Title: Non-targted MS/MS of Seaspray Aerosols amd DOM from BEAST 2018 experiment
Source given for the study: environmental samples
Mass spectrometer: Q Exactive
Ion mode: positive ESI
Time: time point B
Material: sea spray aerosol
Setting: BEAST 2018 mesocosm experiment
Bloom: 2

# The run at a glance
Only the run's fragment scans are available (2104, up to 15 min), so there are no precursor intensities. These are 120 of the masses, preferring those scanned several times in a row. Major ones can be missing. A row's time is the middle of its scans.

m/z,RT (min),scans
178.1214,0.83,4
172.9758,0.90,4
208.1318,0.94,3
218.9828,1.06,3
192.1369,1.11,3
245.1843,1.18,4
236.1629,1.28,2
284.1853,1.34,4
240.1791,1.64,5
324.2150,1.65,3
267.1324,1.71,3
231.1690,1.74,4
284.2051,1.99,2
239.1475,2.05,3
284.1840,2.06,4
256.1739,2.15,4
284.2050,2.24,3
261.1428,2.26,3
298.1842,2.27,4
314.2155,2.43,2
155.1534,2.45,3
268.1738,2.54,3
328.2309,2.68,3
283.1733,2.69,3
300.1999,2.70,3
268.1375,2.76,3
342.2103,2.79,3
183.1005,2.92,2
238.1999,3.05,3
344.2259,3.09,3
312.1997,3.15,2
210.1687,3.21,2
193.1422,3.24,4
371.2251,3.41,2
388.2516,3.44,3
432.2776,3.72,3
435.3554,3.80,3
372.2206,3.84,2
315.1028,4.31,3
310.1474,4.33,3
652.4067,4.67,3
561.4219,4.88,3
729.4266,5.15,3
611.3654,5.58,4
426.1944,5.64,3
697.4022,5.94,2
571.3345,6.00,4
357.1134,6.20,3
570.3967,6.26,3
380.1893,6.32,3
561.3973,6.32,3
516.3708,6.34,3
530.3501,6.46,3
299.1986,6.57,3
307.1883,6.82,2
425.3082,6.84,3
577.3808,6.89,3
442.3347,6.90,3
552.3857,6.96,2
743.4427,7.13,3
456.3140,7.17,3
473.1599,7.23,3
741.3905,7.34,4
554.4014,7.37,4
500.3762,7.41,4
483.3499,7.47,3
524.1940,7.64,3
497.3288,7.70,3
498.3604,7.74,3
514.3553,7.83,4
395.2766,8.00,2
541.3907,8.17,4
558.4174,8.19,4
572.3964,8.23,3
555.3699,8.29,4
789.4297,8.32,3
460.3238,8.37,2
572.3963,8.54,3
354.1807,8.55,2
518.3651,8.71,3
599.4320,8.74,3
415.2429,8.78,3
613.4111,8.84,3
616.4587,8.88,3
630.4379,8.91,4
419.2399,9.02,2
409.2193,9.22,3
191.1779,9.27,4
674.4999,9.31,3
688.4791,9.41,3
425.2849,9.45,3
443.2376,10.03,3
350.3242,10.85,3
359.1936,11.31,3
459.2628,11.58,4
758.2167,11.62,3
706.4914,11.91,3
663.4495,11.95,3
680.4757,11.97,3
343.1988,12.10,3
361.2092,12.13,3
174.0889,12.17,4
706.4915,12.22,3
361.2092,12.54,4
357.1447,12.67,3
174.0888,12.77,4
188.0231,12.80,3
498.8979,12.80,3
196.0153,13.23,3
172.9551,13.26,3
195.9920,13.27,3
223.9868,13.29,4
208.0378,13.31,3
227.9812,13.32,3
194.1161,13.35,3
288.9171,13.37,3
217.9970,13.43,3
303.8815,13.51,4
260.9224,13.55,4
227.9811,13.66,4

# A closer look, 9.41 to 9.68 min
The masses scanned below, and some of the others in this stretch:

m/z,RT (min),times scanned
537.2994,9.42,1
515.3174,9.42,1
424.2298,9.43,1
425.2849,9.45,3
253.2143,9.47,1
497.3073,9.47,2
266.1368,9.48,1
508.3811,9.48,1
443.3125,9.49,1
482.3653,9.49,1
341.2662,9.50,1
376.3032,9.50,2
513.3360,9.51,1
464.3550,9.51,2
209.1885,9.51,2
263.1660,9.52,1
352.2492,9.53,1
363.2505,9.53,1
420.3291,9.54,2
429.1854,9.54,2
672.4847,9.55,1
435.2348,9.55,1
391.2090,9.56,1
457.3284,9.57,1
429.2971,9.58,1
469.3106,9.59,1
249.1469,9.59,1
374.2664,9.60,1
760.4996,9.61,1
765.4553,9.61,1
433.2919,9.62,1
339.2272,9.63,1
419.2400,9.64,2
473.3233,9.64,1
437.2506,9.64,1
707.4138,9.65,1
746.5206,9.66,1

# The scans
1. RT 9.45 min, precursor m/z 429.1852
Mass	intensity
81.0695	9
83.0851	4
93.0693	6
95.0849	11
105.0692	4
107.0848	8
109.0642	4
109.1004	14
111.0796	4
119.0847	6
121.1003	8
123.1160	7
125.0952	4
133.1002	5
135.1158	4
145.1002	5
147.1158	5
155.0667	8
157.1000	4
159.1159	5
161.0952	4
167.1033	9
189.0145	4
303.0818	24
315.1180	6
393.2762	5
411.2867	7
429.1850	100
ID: Ion C22H30NaO7+, likely [M+Na]+ of C22H30O7; structure open.
Annotated peaks:
  81.0695: C6H9+
  83.0851: C6H11+
  93.0693: C7H9+
  95.0849: C7H11+
  105.0692: C8H9+
  107.0848: C8H11+
  109.0642: C7H9O+
  109.1004: C8H13+
  111.0796: C7H11O+
  119.0847: C9H11+
  121.1003: C9H13+
  123.1160: C9H15+
  125.0952: C8H13O+
  133.1002: C10H13+
  135.1158: C10H15+
  145.1002: C11H13+
  147.1158: C11H15+
  155.0667: C6H12NaO3+
  157.1000: C12H13+
  159.1159: C12H15+
  161.0952: C11H13O+
  167.1033: C8H16NaO2+
  189.0145: C8H6NaO4+
  303.0818: C14H16NaO6+
  315.1180: C16H20NaO5+
  429.1850: precursor

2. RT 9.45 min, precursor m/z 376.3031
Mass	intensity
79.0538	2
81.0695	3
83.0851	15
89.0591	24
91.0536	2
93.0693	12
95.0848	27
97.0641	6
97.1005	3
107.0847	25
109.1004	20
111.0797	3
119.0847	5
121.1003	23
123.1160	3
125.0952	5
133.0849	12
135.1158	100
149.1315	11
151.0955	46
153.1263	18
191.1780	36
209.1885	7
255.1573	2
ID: Ion C20H42NO5+, likely [M+NH4]+ of C20H38O5; structure open.
Annotated peaks:
  83.0851: C6H11+
  93.0693: C7H9+
  95.0848: C7H11+
  97.0641: C6H9O+
  107.0847: C8H11+
  109.1004: C8H13+
  119.0847: C9H11+
  121.1003: C9H13+
  125.0952: C8H13O+
  135.1158: C10H15+
  149.1315: C11H17+
  151.0955: C6H15O4+
  153.1263: C10H17O+
  191.1780: C14H23+

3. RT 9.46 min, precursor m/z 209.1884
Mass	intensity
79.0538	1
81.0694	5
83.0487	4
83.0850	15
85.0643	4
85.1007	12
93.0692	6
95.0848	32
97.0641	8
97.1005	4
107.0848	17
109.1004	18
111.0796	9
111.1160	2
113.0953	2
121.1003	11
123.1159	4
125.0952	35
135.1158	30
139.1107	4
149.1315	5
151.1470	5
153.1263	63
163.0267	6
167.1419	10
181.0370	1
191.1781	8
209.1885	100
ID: Composition C14H25O+; not identified further.
Annotated peaks:
  81.0694: C6H9+
  83.0487: C5H7O+
  83.0850: C6H11+
  85.0643: C5H9O+
  85.1007: C6H13+
  93.0692: C7H9+
  95.0848: C7H11+
  97.0641: C6H9O+
  97.1005: C7H13+
  107.0848: C8H11+
  109.1004: C8H13+
  111.0796: C7H11O+ (loss of C7H14)
  121.1003: C9H13+ (loss of C5H12O)
  123.1159: C9H15+ (loss of C5H10O)
  125.0952: C8H13O+ (loss of C6H12)
  135.1158: C10H15+ (loss of C4H10O)
  139.1107: C9H15O+ (loss of C5H10)
  149.1315: C11H17+ (loss of C3H8O)
  151.1470: C11H19+ (loss of C3H6O)
  153.1263: C10H17O+ (loss of C4H8)
  167.1419: C11H19O+ (loss of C3H6)
  191.1781: C14H23+ (loss of H2O)
  209.1885: precursor

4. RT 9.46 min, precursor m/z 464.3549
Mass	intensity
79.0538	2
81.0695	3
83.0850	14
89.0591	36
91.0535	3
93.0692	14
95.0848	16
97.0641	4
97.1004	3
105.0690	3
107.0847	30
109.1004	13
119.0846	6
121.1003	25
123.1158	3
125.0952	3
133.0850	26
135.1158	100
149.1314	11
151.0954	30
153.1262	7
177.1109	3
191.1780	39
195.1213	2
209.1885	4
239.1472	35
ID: Ion C24H50NO7+, likely [M+NH4]+ of C24H46O7; structure open. A better scan would help confirm this.
Annotated peaks:
  83.0850: C6H11+
  93.0692: C7H9+
  95.0848: C7H11+
  107.0847: C8H11+
  109.1004: C8H13+
  119.0846: C9H11+
  121.1003: C9H13+
  135.1158: C10H15+
  149.1314: C11H17+
  151.0954: C6H15O4+
  153.1262: C10H17O+
  191.1780: C14H23+
  209.1885: C14H25O+
  239.1472: C10H23O6+

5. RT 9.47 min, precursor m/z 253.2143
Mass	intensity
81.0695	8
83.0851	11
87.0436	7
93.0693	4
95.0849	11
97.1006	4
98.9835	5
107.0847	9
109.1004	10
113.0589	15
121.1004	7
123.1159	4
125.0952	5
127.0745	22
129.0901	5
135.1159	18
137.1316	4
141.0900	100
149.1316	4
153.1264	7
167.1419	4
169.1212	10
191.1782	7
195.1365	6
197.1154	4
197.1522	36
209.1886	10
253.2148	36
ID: Composition C16H29O2+; not identified further.
Annotated peaks:
  81.0695: C6H9+
  83.0851: C6H11+
  87.0436: C4H7O2+
  93.0693: C7H9+
  95.0849: C7H11+
  107.0847: C8H11+
  109.1004: C8H13+
  113.0589: C6H9O2+
  121.1004: C9H13+
  123.1159: C9H15+
  125.0952: C8H13O+
  127.0745: C7H11O2+
  129.0901: C7H13O2+
  135.1159: C10H15+
  141.0900: C8H13O2+
  149.1316: C11H17+
  153.1264: C10H17O+
  169.1212: C10H17O2+ (loss of C6H12)
  191.1782: C14H23+ (loss of C2H6O2)
  195.1365: C12H19O2+ (loss of C4H10)
  197.1522: C12H21O2+ (loss of C4H8)
  209.1886: C14H25O+ (loss of C2H4O)
  253.2148: precursor

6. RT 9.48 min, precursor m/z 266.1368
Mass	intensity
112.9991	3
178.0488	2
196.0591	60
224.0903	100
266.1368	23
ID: Composition C14H20NO4+; not identified further.
Annotated peaks:
  196.0591: C9H10NO4+ (loss of C5H10)
  224.0903: C11H14NO4+ (loss of C3H6)
  266.1368: precursor

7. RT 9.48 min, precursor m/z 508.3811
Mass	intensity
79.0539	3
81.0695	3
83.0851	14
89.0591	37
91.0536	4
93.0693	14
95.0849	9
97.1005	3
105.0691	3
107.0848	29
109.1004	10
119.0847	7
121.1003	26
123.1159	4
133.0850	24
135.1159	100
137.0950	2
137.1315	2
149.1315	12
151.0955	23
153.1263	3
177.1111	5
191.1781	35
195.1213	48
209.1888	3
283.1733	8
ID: Ion C26H54NO8+, likely [M+NH4]+ of C26H50O8; structure open.
Annotated peaks:
  83.0851: C6H11+
  89.0591: C4H9O2+
  93.0693: C7H9+
  95.0849: C7H11+
  107.0848: C8H11+
  109.1004: C8H13+
  119.0847: C9H11+
  121.1003: C9H13+
  133.0850: C6H13O3+
  135.1159: C10H15+
  149.1315: C11H17+
  151.0955: C6H15O4+
  177.1111: C8H17O4+
  191.1781: C14H23+
  195.1213: C8H19O5+
  283.1733: C12H27O7+

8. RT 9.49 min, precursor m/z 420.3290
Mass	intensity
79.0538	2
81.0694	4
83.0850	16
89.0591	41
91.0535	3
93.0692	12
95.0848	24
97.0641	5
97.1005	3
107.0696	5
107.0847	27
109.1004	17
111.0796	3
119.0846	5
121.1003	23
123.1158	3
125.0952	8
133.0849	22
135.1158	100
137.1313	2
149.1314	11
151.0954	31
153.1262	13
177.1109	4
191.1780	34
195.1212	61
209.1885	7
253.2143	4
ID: Ion C22H46NO6+, likely [M+NH4]+ of C22H42O6; structure open.
Annotated peaks:
  83.0850: C6H11+
  93.0692: C7H9+
  95.0848: C7H11+
  97.0641: C6H9O+
  107.0696: C4H11O3+
  107.0847: C8H11+
  109.1004: C8H13+
  119.0846: C9H11+
  121.1003: C9H13+
  125.0952: C8H13O+
  135.1158: C10H15+
  149.1314: C11H17+
  151.0954: C6H15O4+
  153.1262: C10H17O+
  191.1780: C14H23+
  195.1212: C8H19O5+
  209.1885: C14H25O+

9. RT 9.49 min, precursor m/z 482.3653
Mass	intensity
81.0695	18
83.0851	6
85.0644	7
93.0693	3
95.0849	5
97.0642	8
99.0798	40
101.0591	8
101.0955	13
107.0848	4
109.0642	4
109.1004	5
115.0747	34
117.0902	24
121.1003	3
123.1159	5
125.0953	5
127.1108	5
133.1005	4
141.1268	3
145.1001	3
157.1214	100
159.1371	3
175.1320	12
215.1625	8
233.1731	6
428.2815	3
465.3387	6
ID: Ion C24H52NO8+, likely [M+NH4]+ of C24H48O8; structure open.
Annotated peaks:
  81.0695: C6H9+
  83.0851: C6H11+
  85.0644: C5H9O+
  95.0849: C7H11+
  97.0642: C6H9O+
  99.0798: C6H11O+
  101.0591: C5H9O2+
  101.0955: C6H13O+
  107.0848: C8H11+
  109.1004: C8H13+
  115.0747: C6H11O2+
  117.0902: C6H13O2+
  123.1159: C9H15+
  125.0953: C8H13O+
  127.1108: C8H15O+
  157.1214: C9H17O2+
  175.1320: C9H19O3+
  215.1625: C12H23O3+
  233.1731: C12H25O4+
  465.3387: C24H49O8+ (loss of NH3)

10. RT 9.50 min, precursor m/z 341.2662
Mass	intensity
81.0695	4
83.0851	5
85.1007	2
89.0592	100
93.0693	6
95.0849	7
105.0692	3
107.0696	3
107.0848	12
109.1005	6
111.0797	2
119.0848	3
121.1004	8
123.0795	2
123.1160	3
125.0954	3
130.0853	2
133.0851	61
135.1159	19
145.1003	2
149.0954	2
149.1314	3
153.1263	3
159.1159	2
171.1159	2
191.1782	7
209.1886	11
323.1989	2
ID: Comes out with scan 2, and together they fit one molecule, C20H38O5, as [M+NH4]+ there and [M+H-H2O]+ here. The ion is then C20H37O4+.
Annotated peaks:
  81.0695: C6H9+
  83.0851: C6H11+
  93.0693: C7H9+
  95.0849: C7H11+
  107.0848: C8H11+
  109.1005: C8H13+
  121.1004: C9H13+
  135.1159: C10H15+
  191.1782: C14H23+
  209.1886: C14H25O+

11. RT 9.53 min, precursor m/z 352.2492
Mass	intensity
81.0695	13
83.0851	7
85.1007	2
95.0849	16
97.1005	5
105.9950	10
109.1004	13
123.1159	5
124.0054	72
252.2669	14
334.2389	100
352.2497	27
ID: Ion C17H38NO4S+, likely [M+H]+ of C17H37NO4S; structure open. Likely class: Organic sulfonic acids and derivatives.
Annotated peaks:
  81.0695: C6H9+
  83.0851: C6H11+
  95.0849: C7H11+
  97.1005: C7H13+
  105.9950: C2H4NO2S+
  109.1004: C8H13+
  123.1159: C9H15+
  124.0054: C2H6NO3S+
  252.2669: C17H34N+
  334.2389: C17H36NO3S+ (loss of H2O)
  352.2497: precursor

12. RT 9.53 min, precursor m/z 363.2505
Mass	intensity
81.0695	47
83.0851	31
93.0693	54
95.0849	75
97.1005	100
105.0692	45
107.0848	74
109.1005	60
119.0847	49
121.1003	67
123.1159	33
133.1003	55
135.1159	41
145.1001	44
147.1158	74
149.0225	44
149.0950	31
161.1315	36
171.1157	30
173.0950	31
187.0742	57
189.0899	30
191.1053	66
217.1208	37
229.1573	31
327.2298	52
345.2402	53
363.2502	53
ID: Ion C22H35O4+, likely [M+H]+ of C22H34O4; structure open.
Annotated peaks:
  81.0695: C6H9+
  83.0851: C6H11+
  93.0693: C7H9+
  95.0849: C7H11+
  97.1005: C7H13+
  105.0692: C8H9+
  107.0848: C8H11+
  109.1005: C8H13+
  119.0847: C9H11+
  121.1003: C9H13+
  123.1159: C9H15+
  133.1003: C10H13+
  135.1159: C10H15+
  145.1001: C11H13+
  147.1158: C11H15+
  149.0225: C8H5O3+
  149.0950: C10H13O+
  161.1315: C12H17+
  171.1157: C13H15+
  173.0950: C12H13O+
  187.0742: C12H11O2+
  189.0899: C12H13O2+
  191.1053: C12H15O2+
  217.1208: C14H17O2+
  229.1573: C16H21O+
  327.2298: C22H31O2+ (loss of 2 H2O)
  345.2402: C22H33O3+ (loss of H2O)
  363.2502: precursor

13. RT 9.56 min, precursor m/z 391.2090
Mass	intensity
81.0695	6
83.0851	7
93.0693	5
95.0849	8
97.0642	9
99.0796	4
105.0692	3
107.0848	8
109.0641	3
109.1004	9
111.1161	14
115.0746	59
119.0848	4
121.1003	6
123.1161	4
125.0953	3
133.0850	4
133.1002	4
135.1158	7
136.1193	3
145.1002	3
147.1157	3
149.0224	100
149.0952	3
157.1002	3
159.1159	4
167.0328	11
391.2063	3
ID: Composition C22H31O6+; not identified further.
Annotated peaks:
  81.0695: C6H9+
  83.0851: C6H11+
  93.0693: C7H9+
  95.0849: C7H11+
  97.0642: C6H9O+
  107.0848: C8H11+
  109.1004: C8H13+
  111.1161: C8H15+
  115.0746: C6H11O2+
  119.0848: C9H11+
  121.1003: C9H13+
  123.1161: C9H15+
  135.1158: C10H15+
  149.0224: C8H5O3+
  167.0328: C8H7O4+
  391.2063: precursor

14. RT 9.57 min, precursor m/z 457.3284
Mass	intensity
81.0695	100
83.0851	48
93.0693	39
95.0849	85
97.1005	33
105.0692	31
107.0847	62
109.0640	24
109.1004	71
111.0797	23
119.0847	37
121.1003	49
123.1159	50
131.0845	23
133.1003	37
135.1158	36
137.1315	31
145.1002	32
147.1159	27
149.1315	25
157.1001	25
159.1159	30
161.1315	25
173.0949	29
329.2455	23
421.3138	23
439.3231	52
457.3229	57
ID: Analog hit: Ergosterol peroxide | CC(C)C(C)C=CC(C)C1CCC2C1(C)CCC1C23C=CC2(CC(O)CCC12C)OO3 | [M+H]+ | delta +27.9949 | +CO. 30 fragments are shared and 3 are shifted. That gives C29H44O4 ([M+H]+). The formula is firmer than the structure.
Annotated peaks:
  81.0695: C6H9+
  83.0851: C6H11+
  93.0693: C7H9+
  95.0849: C7H11+
  97.1005: C7H13+
  105.0692: C8H9+
  107.0847: C8H11+
  109.0640: C7H9O+
  109.1004: C8H13+
  111.0797: C7H11O+
  119.0847: C9H11+
  121.1003: C9H13+
  123.1159: C9H15+
  131.0845: C10H11+
  133.1003: C10H13+
  135.1158: C10H15+
  137.1315: C10H17+
  145.1002: C11H13+
  147.1159: C11H15+
  149.1315: C11H17+
  157.1001: C12H13+
  159.1159: C12H15+
  161.1315: C12H17+
  173.0949: C12H13O+
  457.3229: precursor

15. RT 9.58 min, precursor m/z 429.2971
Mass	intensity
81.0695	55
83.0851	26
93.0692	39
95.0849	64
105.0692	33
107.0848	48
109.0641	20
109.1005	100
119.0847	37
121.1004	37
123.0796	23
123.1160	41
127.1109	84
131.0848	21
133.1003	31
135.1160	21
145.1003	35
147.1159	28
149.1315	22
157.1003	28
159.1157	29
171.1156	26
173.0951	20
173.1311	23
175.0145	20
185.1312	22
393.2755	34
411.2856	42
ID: Composition C27H41O4+; not identified further.
Annotated peaks:
  81.0695: C6H9+
  83.0851: C6H11+
  93.0692: C7H9+
  95.0849: C7H11+
  105.0692: C8H9+
  107.0848: C8H11+
  109.0641: C7H9O+
  109.1005: C8H13+
  119.0847: C9H11+
  121.1004: C9H13+
  123.0796: C8H11O+
  123.1160: C9H15+
  127.1109: C8H15O+
  131.0848: C10H11+
  133.1003: C10H13+
  135.1160: C10H15+
  145.1003: C11H13+
  147.1159: C11H15+
  149.1315: C11H17+
  157.1003: C12H13+
  159.1157: C12H15+
  171.1156: C13H15+
  173.0951: C12H13O+
  173.1311: C13H17+
  185.1312: C14H17+
  393.2755: C27H37O2+ (loss of 2 H2O)
  411.2856: C27H39O3+ (loss of H2O)

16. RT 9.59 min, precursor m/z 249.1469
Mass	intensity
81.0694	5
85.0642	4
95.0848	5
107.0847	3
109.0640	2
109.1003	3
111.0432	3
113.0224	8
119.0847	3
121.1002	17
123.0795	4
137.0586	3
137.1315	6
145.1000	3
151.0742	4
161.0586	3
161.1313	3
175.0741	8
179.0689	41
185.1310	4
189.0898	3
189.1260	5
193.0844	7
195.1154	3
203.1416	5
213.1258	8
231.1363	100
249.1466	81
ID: Ion C15H21O3+, likely [M+H]+ of C15H20O3; structure open.
Annotated peaks:
  81.0694: C6H9+
  95.0848: C7H11+
  113.0224: C5H5O3+
  121.1002: C9H13+
  137.1315: C10H17+
  175.0741: C11H11O2+ (loss of C4H10O)
  179.0689: C10H11O3+ (loss of C5H10)
  189.1260: C13H17O+ (loss of C2H4O2)
  193.0844: C11H13O3+ (loss of C4H8)
  203.1416: C14H19O+ (loss of CH2O2)
  213.1258: C15H17O+ (loss of 2 H2O)
  231.1363: C15H19O2+ (loss of H2O)
  249.1466: precursor

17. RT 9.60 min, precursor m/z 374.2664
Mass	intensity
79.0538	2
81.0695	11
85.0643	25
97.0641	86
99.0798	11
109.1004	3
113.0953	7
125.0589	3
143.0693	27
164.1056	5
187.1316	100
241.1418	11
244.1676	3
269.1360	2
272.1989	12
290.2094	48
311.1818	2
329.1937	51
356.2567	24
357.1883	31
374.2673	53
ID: Composition C23H36NO3+; not identified further.
Annotated peaks:
  81.0695: C6H9+
  85.0643: C5H9O+
  97.0641: C6H9O+
  99.0798: C6H11O+
  113.0953: C7H13O+
  143.0693: C7H11O3+
  164.1056: C10H14NO+
  187.1316: C10H19O3+
  272.1989: C18H26NO+
  290.2094: C18H28NO2+ (loss of C5H8O)
  356.2567: C23H34NO2+ (loss of H2O)
  374.2673: precursor

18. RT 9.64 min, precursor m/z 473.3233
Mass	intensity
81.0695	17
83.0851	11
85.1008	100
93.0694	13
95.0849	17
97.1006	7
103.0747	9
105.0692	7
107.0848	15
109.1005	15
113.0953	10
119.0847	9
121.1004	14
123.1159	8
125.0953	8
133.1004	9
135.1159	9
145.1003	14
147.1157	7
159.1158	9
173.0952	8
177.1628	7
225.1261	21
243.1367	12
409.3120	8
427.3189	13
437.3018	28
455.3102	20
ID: Composition C29H45O5+; not identified further.
Annotated peaks:
  81.0695: C6H9+
  83.0851: C6H11+
  85.1008: C6H13+
  93.0694: C7H9+
  95.0849: C7H11+
  97.1006: C7H13+
  103.0747: C5H11O2+
  105.0692: C8H9+
  107.0848: C8H11+
  109.1005: C8H13+
  113.0953: C7H13O+
  119.0847: C9H11+
  121.1004: C9H13+
  123.1159: C9H15+
  125.0953: C8H13O+
  133.1004: C10H13+
  135.1159: C10H15+
  145.1003: C11H13+
  147.1157: C11H15+
  159.1158: C12H15+
  173.0952: C12H13O+
  177.1628: C13H21+
  225.1261: C16H17O+
  243.1367: C16H19O2+
  427.3189: C28H43O3+ (loss of CH2O2)
  437.3018: C29H41O3+ (loss of 2 H2O)

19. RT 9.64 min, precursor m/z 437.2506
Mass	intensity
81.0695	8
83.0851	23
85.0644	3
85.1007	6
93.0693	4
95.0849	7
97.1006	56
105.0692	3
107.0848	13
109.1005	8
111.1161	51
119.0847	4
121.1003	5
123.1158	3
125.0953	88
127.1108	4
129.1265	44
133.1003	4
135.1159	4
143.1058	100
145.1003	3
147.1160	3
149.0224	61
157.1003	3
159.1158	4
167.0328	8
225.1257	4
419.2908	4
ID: Ion C24H37O7+, likely [M+H]+ of C24H36O7; structure open.
Annotated peaks:
  81.0695: C6H9+
  83.0851: C6H11+
  85.1007: C6H13+
  93.0693: C7H9+
  95.0849: C7H11+
  97.1006: C7H13+
  107.0848: C8H11+
  109.1005: C8H13+
  111.1161: C8H15+
  119.0847: C9H11+
  121.1003: C9H13+
  125.0953: C8H13O+
  129.1265: C8H17O+
  143.1058: C8H15O2+
  149.0224: C8H5O3+
  167.0328: C8H7O4+

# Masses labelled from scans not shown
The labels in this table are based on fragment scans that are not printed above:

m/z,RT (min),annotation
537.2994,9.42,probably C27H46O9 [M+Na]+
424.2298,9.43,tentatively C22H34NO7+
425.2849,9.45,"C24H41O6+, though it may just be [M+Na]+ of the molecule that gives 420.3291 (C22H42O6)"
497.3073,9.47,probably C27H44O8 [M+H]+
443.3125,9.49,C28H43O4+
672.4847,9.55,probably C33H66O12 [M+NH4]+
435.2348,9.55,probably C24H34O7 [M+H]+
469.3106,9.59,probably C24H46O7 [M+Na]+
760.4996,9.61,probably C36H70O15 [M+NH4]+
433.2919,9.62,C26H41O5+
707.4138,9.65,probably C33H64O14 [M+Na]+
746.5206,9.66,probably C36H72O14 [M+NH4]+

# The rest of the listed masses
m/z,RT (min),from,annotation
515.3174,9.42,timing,probably [M+H]+ of the molecule that gives 537.2994 (C27H46O9)
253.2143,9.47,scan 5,C16H29O2+
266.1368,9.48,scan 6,C14H20NO4+
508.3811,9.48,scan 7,"probably C26H50O8 [M+NH4]+, in a PEG-type series, so probably a contaminant"
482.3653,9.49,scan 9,probably C24H48O8 [M+NH4]+
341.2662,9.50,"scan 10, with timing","probably [M+H-H2O]+ of the molecule that gives 376.3032 (C20H38O5), in a PEG-type series, so probably a contaminant"
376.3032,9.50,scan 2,"probably C20H38O5 [M+NH4]+, in a PEG-type series, so probably a contaminant"
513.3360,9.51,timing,"probably [M+Na]+ of the molecule that gives 508.3811 (C26H50O8), in a PEG-type series, so probably a contaminant"
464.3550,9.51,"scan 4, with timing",probably [M+NH4]+ of the molecule that gives 469.3106 (C24H46O7)
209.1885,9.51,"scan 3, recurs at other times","C14H25O+ (perhaps background, or a peak's tail)"
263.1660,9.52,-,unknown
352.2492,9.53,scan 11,probably C17H37NO4S [M+H]+
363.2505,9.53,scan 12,probably C22H34O4 [M+H]+
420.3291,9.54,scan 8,"probably C22H42O6 [M+NH4]+, in a PEG-type series, so probably a contaminant"
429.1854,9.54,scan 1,probably C22H30O7 [M+Na]+
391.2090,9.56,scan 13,C22H31O6+
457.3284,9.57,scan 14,probably C29H44O4 [M+H]+
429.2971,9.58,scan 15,C27H41O4+
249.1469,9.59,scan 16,probably C15H20O3 [M+H]+
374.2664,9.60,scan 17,C23H36NO3+
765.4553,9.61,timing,probably [M+Na]+ of the molecule that gives 760.4996 (C36H70O15)
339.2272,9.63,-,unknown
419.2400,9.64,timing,probably [M+H-H2O]+ of the molecule that gives 437.2506 (C24H36O7)
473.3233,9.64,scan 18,C29H45O5+
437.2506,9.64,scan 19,probably C24H36O7 [M+H]+

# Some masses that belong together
- At 9.42 min, 2 masses probably come from one molecule, C27H46O9: 537.2994 [M+Na]+ and 515.3174 [M+H]+.
- At 9.48 min, 2 masses probably come from one molecule, C26H50O8, in a PEG-type series, so probably a contaminant: 508.3811 [M+NH4]+ and 513.3360 [M+Na]+.
- At 9.50 min, 2 masses probably come from one molecule, C20H38O5, in a PEG-type series, so probably a contaminant: 376.3032 [M+NH4]+ and 341.2662 [M+H-H2O]+.
- At 9.59 min, 2 masses probably come from one molecule, C24H46O7: 469.3106 [M+Na]+ and 464.3550 [M+NH4]+.
- At 9.61 min, 2 masses probably come from one molecule, C36H70O15: 760.4996 [M+NH4]+ and 765.4553 [M+Na]+.
- At 9.64 min, 2 masses probably come from one molecule, C24H36O7: 437.2506 [M+H]+ and 419.2400 [M+H-H2O]+.